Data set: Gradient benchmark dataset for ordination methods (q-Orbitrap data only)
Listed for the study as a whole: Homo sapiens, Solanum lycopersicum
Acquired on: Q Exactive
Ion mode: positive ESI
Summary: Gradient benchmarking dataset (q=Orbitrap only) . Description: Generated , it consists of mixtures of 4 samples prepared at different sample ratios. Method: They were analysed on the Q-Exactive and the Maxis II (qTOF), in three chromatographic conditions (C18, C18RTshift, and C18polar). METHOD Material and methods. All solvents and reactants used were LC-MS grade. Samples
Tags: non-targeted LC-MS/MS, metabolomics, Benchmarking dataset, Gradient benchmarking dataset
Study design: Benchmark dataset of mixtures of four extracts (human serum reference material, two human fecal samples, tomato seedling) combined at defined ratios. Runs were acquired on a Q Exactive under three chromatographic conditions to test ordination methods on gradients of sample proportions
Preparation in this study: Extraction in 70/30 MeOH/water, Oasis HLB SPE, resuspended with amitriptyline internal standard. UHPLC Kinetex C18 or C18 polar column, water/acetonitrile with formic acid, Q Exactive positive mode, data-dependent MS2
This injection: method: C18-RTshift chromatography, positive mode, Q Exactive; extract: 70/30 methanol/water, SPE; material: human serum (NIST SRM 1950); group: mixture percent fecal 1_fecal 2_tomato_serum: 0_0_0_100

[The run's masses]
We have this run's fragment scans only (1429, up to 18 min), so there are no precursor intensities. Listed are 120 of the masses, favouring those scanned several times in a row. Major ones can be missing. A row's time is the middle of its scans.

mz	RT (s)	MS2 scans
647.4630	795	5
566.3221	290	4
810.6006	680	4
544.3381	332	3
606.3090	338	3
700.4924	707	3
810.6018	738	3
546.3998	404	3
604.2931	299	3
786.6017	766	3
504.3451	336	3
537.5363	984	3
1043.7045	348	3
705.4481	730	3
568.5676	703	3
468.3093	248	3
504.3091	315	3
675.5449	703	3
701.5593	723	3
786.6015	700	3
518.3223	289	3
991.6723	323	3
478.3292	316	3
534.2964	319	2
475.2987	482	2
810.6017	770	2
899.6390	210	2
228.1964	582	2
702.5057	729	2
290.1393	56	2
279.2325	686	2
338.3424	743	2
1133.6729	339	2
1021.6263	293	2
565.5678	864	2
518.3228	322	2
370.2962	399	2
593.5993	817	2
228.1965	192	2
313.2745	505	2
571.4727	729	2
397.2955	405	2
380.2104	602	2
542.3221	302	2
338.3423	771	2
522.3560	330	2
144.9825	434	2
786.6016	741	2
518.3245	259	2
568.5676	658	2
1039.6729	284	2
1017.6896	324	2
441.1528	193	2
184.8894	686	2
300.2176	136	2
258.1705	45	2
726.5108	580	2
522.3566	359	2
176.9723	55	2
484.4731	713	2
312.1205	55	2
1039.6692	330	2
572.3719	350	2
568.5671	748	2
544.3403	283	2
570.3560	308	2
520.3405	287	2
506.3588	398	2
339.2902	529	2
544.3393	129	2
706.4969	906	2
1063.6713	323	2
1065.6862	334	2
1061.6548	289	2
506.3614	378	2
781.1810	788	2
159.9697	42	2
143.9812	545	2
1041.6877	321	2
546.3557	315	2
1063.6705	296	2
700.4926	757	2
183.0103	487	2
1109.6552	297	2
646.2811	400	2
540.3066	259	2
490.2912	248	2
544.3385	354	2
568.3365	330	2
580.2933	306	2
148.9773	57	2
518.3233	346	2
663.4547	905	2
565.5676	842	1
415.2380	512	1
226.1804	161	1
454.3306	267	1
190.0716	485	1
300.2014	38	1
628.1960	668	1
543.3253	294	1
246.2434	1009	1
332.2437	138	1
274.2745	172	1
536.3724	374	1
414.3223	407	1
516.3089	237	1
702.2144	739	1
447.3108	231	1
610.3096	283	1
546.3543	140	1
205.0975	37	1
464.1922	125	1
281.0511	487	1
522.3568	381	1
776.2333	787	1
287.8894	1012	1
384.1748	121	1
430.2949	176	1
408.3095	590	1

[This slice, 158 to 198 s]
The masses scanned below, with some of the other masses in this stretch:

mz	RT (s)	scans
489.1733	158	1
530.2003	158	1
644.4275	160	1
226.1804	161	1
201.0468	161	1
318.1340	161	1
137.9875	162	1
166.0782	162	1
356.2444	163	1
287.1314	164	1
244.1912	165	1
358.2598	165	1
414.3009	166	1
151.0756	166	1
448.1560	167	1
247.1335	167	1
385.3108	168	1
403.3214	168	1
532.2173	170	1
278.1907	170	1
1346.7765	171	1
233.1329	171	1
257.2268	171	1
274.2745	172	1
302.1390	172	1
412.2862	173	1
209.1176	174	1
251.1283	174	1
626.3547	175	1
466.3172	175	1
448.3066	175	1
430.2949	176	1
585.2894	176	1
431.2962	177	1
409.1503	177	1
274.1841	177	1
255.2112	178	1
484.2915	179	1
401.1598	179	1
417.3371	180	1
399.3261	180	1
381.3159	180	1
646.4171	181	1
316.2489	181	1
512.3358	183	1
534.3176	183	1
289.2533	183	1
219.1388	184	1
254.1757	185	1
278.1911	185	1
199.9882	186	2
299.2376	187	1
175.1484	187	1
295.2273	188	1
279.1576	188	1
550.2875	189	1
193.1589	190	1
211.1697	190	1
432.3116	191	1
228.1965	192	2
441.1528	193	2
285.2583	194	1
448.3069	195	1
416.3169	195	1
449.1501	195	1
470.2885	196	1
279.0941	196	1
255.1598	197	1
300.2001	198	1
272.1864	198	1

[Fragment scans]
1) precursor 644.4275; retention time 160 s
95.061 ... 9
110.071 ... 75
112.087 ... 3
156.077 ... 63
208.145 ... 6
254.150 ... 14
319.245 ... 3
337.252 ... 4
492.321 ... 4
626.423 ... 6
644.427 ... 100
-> Likely formula C36H57N3O7 ([M+H]+, ion C36H58N3O7+). Class: Steroids and steroid derivatives.

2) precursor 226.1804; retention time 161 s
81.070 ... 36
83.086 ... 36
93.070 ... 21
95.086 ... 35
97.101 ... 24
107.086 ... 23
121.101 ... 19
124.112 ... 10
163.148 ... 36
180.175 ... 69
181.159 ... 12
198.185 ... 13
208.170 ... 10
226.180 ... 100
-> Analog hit: Brassylic acid | O=C(O)CCCCCCCCCCCC(=O)O | [M+H-H2O]+ | delta -0.9840 | +HN -O. That gives C13H24NO2+. The scaffold is a hypothesis.

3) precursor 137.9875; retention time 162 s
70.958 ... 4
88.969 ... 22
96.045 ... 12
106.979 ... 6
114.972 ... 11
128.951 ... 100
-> Reads as inorganic or metal-containing ion.

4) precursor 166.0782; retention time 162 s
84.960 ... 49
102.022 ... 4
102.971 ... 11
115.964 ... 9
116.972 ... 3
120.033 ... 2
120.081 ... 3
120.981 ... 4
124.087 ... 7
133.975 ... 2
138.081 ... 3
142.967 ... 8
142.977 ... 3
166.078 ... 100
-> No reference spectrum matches. No formula scored well.

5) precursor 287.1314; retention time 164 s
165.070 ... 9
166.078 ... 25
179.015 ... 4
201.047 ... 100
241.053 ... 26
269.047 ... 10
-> [M+H]+ of C17H19ClN2; probably 1-[(4-Chlorophenyl)phenylmethyl]piperazine, Clc1ccc(C(c2ccccc2)N2CCNCC2)cc1 or a near isomer.
Possible structures for C17H19ClN2 [M+H]+ (probability): 1-[(4-Chlorophenyl)phenylmethyl]piperazine, Clc1ccc(C(c2ccccc2)N2CCNCC2)cc1: 28% | other: 72%

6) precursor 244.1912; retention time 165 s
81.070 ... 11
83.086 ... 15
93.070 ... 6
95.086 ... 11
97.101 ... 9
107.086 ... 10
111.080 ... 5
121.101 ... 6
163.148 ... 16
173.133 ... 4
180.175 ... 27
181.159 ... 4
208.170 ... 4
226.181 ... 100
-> Likely formula C13H25NO3 ([M+H]+, ion C13H26NO3+). Class: Fatty Acyls.
Possible structures for C13H25NO3 [M+H]+ (probability): 13-amino-13-oxotridecanoic acid, NC(=O)CCCCCCCCCCCC(=O)O (in silico): 21% | other: 79%

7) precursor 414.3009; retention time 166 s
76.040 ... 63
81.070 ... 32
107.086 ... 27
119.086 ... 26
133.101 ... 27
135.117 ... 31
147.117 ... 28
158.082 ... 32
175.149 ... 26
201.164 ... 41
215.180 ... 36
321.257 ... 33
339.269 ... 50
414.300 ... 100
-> Neutral formula C26H43NO5 ([M+H-2H2O]+); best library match Glycoursodeoxycholic acid, SMILES CC(CCC(=O)NCC(=O)O)C1CCC2C3C(O)CC4CC(O)CCC4(C)C3CCC12C.

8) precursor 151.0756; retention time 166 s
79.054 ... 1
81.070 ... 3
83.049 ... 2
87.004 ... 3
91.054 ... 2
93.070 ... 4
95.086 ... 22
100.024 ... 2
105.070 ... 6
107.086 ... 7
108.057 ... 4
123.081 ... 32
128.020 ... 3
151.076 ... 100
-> The ion is C9H11O2+.

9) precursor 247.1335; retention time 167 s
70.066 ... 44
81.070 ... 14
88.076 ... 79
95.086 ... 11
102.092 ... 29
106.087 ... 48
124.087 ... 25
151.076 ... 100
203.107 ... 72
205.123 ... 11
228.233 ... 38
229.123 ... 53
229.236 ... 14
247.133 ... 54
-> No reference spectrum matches. No formula scored well. Precursor loses H2O to 229.123, C2H2O to 205.123. Fragments with one fitting formula: 151.076 C9H11O2+, 124.087 C6H10N3+, 102.092 C5H12NO+, 88.076 C4H10NO+, 70.066 C4H8N+.

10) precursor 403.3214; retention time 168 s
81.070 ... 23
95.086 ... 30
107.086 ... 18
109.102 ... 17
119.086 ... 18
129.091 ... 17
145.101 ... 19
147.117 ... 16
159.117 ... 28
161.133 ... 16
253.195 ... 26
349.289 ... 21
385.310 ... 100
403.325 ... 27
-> The ion is C26H43O3+.

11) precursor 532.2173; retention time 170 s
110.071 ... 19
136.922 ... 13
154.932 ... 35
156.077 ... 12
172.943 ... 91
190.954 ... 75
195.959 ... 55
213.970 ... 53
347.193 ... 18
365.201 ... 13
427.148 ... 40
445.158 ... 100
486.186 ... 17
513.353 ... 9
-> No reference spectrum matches. No formula scored well. Fragments with one fitting formula: 156.077 C6H10N3O2+, 110.071 C5H8N3+.

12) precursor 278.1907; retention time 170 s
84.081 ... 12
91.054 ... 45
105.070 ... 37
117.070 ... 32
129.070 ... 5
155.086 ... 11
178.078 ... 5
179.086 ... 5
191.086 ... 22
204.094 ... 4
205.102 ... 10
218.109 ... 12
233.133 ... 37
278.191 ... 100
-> C20H23N, seen as [M+H]+. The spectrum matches Amitriptyline, CN(C)CCC=C1c2ccccc2CCc2ccccc21 (MSI level 2).

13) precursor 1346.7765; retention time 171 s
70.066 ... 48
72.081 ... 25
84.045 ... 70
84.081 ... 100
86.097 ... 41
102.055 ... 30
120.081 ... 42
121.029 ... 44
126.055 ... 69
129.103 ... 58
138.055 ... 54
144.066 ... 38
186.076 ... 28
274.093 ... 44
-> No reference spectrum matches. No formula scored well. Fragments with one fitting formula: 138.055 C7H8NO2+, 129.103 C6H13N2O+, 126.055 C6H8NO2+, 84.081 C5H10N+, 84.045 C4H6NO+.

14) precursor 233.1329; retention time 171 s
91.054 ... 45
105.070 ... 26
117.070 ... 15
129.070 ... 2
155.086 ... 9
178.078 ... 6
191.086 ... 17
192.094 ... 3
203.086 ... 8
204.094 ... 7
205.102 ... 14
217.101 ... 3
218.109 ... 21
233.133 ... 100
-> The ion is C18H17+.

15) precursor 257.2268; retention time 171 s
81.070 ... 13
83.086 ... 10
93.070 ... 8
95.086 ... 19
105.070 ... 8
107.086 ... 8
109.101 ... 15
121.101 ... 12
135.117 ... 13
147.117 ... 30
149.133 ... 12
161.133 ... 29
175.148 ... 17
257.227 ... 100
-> The ion is C19H29+.
Possible structures (probability): Androstane-3,17-diol, CC12CCC3C(CCC4CC(O)CCC43C)C1CCC2O as [M+H-2H2O]+: 8% | CC12CCCC1C1CC=C3CC(O)CCC3(C)C1CC2 as [M+H-H2O]+: 8% | CC12CCCC=C1CCC1C2CCC2(C)C(O)CCC12 as [M+H-H2O]+: 8% | other: 76%

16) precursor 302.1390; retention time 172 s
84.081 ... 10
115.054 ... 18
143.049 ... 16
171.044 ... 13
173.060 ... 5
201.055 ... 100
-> Likely formula C17H19NO4 ([M+H]+, ion C17H20NO4+).
Possible structures for C17H19NO4 [M+H]+ (probability): O=C(C=CC=Cc1ccc2c(c1)OCO2)N1CCCC(O)C1: 27% | O=C(C=CC=Cc1ccc2c(c1)OCO2)N1CCC(O)CC1: 24% | other: 49%

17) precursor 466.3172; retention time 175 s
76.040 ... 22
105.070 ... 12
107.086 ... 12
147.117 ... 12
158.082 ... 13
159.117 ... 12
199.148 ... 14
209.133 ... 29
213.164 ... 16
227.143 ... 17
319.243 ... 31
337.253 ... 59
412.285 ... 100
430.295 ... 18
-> glycocholic acid, C26H43NO6, [M+H]+, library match (level 2). SMILES CC(CCC(=O)NCC(=O)O)C1CCC2C3C(O)CC4CC(O)CCC4(C)C3CC(O)C12C

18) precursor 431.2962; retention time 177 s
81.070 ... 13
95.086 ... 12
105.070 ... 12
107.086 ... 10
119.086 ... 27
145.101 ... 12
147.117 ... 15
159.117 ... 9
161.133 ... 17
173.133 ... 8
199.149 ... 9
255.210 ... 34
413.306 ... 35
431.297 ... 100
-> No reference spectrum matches. No formula scored well. Fragments with one fitting formula: 161.133 C12H17+, 147.117 C11H15+, 145.101 C11H13+, 119.086 C9H11+, 81.070 C6H9+.

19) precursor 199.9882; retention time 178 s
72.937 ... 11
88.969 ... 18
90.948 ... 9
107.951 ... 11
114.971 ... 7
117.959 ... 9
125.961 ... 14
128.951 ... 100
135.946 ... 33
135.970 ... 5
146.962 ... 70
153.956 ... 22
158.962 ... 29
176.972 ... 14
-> Reads as inorganic or metal-containing ion.

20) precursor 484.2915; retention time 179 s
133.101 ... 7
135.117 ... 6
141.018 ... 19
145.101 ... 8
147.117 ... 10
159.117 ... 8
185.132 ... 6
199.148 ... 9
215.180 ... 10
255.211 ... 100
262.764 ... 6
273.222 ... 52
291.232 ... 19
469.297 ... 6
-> [M+NH4]+ of C25H38O8; probably Androsterone glucuronide, CC12CCC3C(CCC4CC(OC5OC(C(=O)O)C(O)C(O)C5O)CCC43C)C1CCC2=O or a near isomer.

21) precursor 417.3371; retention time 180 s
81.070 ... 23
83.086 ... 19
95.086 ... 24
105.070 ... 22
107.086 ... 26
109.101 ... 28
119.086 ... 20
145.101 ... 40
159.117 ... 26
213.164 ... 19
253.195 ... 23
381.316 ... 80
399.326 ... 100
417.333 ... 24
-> The ion is C27H45O3+.

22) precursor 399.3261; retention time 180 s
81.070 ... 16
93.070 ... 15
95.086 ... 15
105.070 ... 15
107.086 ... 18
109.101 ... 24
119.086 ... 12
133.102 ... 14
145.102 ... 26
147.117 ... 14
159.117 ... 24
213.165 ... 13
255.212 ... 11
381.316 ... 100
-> The ion is C27H43O2+. Class: Steroids and steroid derivatives.

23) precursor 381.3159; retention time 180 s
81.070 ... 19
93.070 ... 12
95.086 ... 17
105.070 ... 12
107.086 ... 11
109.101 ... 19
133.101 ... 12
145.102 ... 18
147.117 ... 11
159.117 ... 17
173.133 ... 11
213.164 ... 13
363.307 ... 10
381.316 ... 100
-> The ion is C27H41O+. May be an in-source fragment.

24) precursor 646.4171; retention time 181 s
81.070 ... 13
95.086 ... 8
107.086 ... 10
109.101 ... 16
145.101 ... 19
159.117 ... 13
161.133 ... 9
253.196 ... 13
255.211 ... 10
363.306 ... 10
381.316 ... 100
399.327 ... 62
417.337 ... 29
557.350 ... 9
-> Likely formula C33H56O11 ([M+NH4]+, ion C33H60NO11+).

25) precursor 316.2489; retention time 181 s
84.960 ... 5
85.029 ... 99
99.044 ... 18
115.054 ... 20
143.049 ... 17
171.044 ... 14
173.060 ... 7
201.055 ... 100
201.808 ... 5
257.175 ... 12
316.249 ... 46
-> The ion is C17H34NO4+. Class: Fatty Acyls.

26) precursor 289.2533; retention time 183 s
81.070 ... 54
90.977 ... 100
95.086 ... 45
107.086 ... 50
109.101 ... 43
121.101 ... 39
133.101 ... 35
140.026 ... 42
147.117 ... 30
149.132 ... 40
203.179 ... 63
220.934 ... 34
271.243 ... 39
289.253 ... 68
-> The ion is C20H33O+.
Possible structures for C20H32O [M+H]+ (probability): Ethylestrenol, CCC1(O)CCC2C3CCC4=CCCCC4C3CCC21C: 7% | CC12C=CC3(CCC4C(C)(CO)CCCC4(C)C3CC1)C2: 4% | other: 89%

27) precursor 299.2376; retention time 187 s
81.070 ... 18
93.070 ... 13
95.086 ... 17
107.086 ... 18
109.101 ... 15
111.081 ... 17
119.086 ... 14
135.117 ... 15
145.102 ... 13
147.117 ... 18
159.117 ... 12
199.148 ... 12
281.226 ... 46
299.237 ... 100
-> The ion is C21H31O+.

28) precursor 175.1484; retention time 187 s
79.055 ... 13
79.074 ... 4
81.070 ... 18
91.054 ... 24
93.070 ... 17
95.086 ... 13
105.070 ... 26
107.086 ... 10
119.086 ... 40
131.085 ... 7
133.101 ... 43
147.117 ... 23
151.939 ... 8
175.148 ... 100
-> The ion is C13H19+. May be an in-source fragment.

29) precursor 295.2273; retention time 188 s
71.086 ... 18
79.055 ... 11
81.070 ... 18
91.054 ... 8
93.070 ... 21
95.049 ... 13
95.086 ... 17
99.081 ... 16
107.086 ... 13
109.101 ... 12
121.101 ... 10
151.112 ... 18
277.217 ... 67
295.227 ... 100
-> Likely formula C18H30O3 ([M+H]+, ion C18H31O3+).

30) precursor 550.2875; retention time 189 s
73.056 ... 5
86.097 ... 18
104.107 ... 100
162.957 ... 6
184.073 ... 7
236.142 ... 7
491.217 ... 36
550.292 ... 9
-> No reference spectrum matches. No formula scored well. Fragments with one fitting formula: 104.107 C5H14NO+, 86.097 C5H12N+.

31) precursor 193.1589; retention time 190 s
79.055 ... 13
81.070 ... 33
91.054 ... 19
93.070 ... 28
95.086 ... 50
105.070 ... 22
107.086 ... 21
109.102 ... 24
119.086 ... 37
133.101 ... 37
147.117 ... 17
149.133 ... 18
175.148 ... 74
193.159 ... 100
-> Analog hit: 12-Hydroxy lauric acid | O=C(O)CCCCCCCCCCCO | [M+H-2H2O]+ | delta +12.0000 | +C. Ion formula C13H21O+. The link is tentative.

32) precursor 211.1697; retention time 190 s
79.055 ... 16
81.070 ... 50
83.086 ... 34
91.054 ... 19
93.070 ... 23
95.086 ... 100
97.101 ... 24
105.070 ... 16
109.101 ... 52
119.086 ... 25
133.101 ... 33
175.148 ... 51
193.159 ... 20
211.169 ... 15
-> Probably FA 13:1;O, C13H24O3, as [M+H-H2O]+.

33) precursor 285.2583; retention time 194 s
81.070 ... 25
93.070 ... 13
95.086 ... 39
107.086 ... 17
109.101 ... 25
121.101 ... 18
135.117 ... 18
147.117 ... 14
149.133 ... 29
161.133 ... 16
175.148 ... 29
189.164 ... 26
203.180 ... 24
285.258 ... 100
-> The ion is C21H33+.

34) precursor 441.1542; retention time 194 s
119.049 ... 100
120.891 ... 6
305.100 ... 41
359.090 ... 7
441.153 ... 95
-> Likely formula C22H26O8 ([M+Na]+, ion C22H26NaO8+). This scan alone may not settle the call.

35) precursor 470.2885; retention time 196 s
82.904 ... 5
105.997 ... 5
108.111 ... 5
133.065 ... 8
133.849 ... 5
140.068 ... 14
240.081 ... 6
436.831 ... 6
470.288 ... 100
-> The ion is C26H41NNaO5+. This ion alone may not settle the call.

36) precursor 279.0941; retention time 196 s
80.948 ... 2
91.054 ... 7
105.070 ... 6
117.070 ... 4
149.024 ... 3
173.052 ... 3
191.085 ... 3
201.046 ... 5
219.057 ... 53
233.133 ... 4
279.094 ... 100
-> Ion formula probably C18H16OP+.

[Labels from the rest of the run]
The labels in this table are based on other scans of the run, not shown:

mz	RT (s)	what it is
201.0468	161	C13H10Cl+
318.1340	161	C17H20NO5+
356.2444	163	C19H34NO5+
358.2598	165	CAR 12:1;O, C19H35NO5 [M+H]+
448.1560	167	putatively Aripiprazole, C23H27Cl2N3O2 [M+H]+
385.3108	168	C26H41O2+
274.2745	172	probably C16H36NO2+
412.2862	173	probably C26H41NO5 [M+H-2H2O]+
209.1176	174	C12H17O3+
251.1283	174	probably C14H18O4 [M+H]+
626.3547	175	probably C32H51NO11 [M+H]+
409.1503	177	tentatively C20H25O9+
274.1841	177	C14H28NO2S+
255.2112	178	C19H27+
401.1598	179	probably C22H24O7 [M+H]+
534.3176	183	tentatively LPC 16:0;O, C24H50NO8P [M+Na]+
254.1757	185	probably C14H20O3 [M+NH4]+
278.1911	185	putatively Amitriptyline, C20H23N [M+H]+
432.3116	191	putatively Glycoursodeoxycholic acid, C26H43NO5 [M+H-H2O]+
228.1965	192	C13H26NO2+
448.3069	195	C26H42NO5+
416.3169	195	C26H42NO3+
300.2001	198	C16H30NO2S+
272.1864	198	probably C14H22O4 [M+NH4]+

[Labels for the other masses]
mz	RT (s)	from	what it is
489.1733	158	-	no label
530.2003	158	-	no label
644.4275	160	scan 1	probably C36H57N3O7 [M+H]+
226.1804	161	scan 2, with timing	probably [M+H-H2O]+ of the molecule that gives 244.1912 (C13H25NO3)
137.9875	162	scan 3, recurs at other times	probably an inorganic or metal-containing ion (perhaps background, or a peak's tail)
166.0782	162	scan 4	no label
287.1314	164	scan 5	likely 1-[(4-Chlorophenyl)phenylmethyl]piperazine or an isomer, C17H19ClN2 [M+H]+
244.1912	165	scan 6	probably C13H25NO3 [M+H]+
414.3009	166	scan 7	putatively Glycoursodeoxycholic acid, C26H43NO5 [M+H-2H2O]+
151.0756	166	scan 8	C9H11O2+
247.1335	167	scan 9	no label
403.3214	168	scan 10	C26H43O3+
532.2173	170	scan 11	no label
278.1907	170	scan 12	putatively Amitriptyline, C20H23N [M+H]+
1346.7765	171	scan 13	no label
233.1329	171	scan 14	C18H17+
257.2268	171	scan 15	C19H29+
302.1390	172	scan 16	probably C17H19NO4 [M+H]+
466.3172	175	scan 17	putatively glycocholic acid, C26H43NO6 [M+H]+
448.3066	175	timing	probably [M+H-H2O]+ of the molecule that gives 466.3172 (putatively glycocholic acid)
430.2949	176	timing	probably [M+H-2H2O]+ of the molecule that gives 466.3172 (putatively glycocholic acid)
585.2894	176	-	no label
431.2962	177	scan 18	no label
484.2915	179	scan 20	likely Androsterone glucuronide or an isomer, C25H38O8 [M+NH4]+
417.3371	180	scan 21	C27H45O3+
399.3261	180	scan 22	C27H43O2+
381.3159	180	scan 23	C27H41O+
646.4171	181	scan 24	probably C33H56O11 [M+NH4]+
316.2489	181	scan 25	C17H34NO4+
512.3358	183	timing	probably [M+H]+ of the molecule that gives 534.3176 (tentatively LPC 16:0;O)
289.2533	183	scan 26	C20H33O+
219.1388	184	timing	probably [M+H-H2O]+ of the molecule that gives 254.1757 (C14H20O3)
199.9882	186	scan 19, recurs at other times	probably an inorganic or metal-containing ion (perhaps background, or a peak's tail)
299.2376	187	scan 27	C21H31O+
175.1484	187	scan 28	C13H19+
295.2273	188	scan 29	probably C18H30O3 [M+H]+
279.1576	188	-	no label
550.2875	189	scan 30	no label
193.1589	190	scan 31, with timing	probably [M+H-2H2O]+ of the molecule that gives 211.1697 (likely FA 13:1;O)
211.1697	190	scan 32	likely FA 13:1;O, C13H24O3 [M+H-H2O]+
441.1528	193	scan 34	probably C22H26O8 [M+Na]+
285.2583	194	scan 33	C21H33+
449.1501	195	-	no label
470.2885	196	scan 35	probably C26H41NNaO5+
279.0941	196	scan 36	tentatively C18H16OP+
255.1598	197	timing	probably [M+H]+ of the molecule that gives 272.1864 (C14H22O4)

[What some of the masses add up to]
- At 165 s, 2 masses probably come from one molecule, C13H25NO3: 244.1912 [M+H]+ and 226.1804 [M+H-H2O]+.
- At 175 s, 3 masses probably come from one molecule, putatively glycocholic acid (C26H43NO6): 466.3172 [M+H]+, 448.3066 [M+H-H2O]+ and 430.2949 [M+H-2H2O]+.
- At 183 s, 2 masses probably come from one molecule, tentatively LPC 16:0;O (C24H50NO8P): 534.3176 [M+Na]+ and 512.3358 [M+H]+.
- At 185 s, 2 masses probably come from one molecule, C14H20O3: 254.1757 [M+NH4]+ and 219.1388 [M+H-H2O]+.
- At 190 s, 2 masses probably come from one molecule, likely FA 13:1;O (C13H24O3): 211.1697 [M+H-H2O]+ and 193.1589 [M+H-2H2O]+.
- At 198 s, 2 masses probably come from one molecule, C14H22O4: 272.1864 [M+NH4]+ and 255.1598 [M+H]+.